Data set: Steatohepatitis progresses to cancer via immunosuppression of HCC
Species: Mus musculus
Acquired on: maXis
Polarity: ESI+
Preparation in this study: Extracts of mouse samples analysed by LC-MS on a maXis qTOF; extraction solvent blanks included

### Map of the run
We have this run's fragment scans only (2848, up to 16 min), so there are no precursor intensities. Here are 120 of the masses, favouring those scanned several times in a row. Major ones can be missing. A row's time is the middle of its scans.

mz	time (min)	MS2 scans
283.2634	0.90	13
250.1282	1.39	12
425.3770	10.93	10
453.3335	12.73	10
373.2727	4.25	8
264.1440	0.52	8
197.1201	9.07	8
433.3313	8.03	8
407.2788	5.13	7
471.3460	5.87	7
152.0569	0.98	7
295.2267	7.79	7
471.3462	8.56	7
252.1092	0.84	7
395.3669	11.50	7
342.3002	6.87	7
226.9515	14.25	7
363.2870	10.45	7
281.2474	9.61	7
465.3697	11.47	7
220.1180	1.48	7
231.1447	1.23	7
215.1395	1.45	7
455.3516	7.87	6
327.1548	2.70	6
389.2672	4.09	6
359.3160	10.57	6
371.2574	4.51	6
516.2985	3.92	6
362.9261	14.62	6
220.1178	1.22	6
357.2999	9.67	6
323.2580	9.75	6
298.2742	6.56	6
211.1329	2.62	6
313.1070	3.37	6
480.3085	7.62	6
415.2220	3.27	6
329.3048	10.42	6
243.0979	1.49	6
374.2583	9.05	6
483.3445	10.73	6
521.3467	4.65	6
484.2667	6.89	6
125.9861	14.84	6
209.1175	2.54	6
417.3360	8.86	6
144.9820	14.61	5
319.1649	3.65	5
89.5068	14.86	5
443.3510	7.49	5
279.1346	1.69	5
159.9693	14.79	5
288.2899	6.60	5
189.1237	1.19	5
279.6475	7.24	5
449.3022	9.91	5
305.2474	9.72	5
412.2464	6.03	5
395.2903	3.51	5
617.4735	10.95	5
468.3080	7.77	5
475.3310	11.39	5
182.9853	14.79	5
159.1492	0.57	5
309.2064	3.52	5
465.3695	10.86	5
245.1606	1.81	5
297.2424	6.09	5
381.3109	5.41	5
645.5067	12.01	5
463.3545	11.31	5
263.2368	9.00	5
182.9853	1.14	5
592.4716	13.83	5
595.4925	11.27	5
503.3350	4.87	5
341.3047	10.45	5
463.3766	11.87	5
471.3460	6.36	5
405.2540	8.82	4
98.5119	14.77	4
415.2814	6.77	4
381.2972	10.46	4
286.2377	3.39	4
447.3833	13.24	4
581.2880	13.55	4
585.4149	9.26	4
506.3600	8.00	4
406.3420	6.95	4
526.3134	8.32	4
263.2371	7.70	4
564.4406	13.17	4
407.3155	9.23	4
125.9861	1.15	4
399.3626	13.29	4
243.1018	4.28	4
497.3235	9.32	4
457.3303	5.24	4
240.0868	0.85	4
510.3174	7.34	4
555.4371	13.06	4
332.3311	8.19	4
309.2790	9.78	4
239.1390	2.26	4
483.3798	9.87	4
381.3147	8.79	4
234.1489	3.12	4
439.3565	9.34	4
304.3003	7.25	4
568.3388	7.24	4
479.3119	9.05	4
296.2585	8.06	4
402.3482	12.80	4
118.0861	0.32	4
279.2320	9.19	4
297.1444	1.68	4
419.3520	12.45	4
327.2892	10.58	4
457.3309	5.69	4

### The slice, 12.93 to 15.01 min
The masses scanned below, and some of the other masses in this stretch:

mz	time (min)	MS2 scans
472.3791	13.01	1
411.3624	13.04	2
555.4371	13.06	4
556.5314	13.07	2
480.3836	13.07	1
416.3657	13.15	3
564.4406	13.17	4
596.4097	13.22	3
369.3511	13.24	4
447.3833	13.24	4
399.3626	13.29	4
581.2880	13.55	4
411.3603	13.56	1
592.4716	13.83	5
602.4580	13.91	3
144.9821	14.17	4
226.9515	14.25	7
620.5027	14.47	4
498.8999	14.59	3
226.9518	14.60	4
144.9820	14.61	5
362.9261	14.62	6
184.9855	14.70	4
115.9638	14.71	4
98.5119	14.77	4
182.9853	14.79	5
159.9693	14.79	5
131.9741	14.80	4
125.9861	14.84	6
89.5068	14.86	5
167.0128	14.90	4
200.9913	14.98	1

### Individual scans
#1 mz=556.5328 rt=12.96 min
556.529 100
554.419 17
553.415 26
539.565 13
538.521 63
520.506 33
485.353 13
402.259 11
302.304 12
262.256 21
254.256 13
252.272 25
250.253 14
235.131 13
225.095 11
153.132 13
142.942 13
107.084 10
The ion is C34H70NO4+. A better scan would help confirm this.

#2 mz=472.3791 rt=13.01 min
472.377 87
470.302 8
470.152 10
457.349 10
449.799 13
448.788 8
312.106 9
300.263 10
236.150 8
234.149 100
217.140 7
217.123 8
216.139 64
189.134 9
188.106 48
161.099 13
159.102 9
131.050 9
The ion is C30H50NO3+. Confidence 0.93.
Assigned peaks: m/z 131.050 C9H7O+; m/z 159.102 C8H15O3+; m/z 188.106 C12H14NO+; m/z 216.139 C14H18NO+; m/z 217.123 C14H17O2+; m/z 234.149 C14H20NO2+; m/z 472.377 precursor

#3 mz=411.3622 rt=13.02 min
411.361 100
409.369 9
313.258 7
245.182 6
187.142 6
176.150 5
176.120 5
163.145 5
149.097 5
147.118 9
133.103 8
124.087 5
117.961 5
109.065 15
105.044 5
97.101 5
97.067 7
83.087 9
Best ion formula, uncertain: C29H47O+.

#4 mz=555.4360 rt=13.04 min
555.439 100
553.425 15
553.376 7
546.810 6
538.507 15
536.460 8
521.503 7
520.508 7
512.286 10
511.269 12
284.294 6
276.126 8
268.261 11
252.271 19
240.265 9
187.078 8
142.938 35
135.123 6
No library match. No confident formula.

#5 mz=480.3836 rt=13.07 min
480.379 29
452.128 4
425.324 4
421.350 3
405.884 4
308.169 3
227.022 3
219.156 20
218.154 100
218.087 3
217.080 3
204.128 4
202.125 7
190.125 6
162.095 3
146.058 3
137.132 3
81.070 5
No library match. Candidate ion formulas, none certain: C32H50NO2+ 0.28.

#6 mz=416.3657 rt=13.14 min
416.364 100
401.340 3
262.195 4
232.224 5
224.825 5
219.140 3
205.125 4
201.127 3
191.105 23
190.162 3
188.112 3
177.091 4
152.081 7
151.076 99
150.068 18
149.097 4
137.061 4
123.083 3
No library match. Candidate ion formulas, none certain: C24H51NO2P+ 0.10. Fragments with one fitting formula: 151.076 C9H11O2+.

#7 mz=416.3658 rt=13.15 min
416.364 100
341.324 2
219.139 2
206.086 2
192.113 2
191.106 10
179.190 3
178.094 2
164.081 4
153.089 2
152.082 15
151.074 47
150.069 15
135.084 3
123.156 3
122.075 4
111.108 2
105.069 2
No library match. No confident formula. Fragments with one fitting formula: 164.081 C8H10N3O+, 105.069 C8H9+.

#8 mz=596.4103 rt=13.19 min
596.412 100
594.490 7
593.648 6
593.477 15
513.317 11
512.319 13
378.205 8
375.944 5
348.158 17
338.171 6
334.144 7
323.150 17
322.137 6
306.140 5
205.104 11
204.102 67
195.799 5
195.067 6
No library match. Candidate ion formulas, none certain: C40H54NO3+ 0.27.

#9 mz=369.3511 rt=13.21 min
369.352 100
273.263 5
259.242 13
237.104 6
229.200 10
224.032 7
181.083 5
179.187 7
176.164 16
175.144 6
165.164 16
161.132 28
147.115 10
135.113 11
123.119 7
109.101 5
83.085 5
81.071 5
The ion is C27H45+.

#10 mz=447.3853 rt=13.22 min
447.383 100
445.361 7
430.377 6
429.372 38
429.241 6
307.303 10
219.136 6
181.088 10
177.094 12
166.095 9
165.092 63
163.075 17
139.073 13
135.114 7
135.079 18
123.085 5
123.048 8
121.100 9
The ion is C29H51O3+. A better scan would help confirm this. Confidence 0.96.
Assigned peaks: m/z 135.079 C9H11O+; m/z 163.075 C10H11O2+; m/z 165.092 C10H13O2+; m/z 429.372 C29H49O2+ (H2O lost); m/z 447.383 precursor
Candidates for C29H50O3 [M+H]+, with the chance of each: Tocopherylquinone, CC1=C(C)C(=O)C(CCC(C)(O)CCCC(C)CCCC(C)CCCC(C)C)=C(C)C1=O 29%; Cc1c(O)c(C)c2c(c1CO)OC(C)(CCCC(C)CCCC(C)CCCC(C)C)CC2 6%; 13-hydroxy-alpha-tocopherol, Cc1c(C)c2c(c(C)c1O)CCC(C)(CCCC(C)CCCC(C)CCCC(C)CO)O2 4%; Cc1c(C)c2c(c(C)c1O)CCC(C)(CCCC(C)CC(O)CC(C)CCCC(C)C)O2 4%; Cc1c(C)c2c(c(C)c1O)CCC(C)(CCCC(C)CCCC(C)CCC(O)C(C)C)O2 3%; other 54%

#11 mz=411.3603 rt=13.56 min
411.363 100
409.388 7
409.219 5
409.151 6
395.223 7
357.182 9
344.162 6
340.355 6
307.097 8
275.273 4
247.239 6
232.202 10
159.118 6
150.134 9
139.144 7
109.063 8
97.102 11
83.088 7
Best ion formula, uncertain: C29H47O+. A better scan would help confirm this.

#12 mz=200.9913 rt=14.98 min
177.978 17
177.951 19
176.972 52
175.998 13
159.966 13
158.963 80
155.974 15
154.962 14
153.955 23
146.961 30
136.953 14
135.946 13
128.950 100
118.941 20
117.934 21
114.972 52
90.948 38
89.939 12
Reads as inorganic or metal-containing ion. Confidence 0.65.

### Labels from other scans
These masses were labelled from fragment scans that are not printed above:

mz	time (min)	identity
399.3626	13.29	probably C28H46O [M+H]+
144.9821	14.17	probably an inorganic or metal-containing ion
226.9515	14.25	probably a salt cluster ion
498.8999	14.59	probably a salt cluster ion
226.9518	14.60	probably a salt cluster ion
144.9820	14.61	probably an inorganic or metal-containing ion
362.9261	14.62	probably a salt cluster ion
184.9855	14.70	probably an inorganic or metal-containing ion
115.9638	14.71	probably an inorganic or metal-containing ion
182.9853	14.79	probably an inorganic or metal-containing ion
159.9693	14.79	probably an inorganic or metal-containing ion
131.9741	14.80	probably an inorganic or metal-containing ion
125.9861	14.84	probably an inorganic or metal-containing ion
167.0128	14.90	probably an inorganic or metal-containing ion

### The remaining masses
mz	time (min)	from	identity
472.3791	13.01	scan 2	C30H50NO3+
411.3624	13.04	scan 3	tentatively C29H47O+
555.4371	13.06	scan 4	no label
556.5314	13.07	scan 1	probably C34H70NO4+
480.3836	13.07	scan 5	no label
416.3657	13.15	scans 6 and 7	no label
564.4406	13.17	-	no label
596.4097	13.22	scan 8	no label
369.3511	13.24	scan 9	probably C27H45+
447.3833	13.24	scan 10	probably C29H51O3+
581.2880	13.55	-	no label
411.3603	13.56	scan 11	tentatively C29H47O+
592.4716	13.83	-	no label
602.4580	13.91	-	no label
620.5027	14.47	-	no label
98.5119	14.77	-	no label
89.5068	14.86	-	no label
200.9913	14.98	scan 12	probably an inorganic or metal-containing ion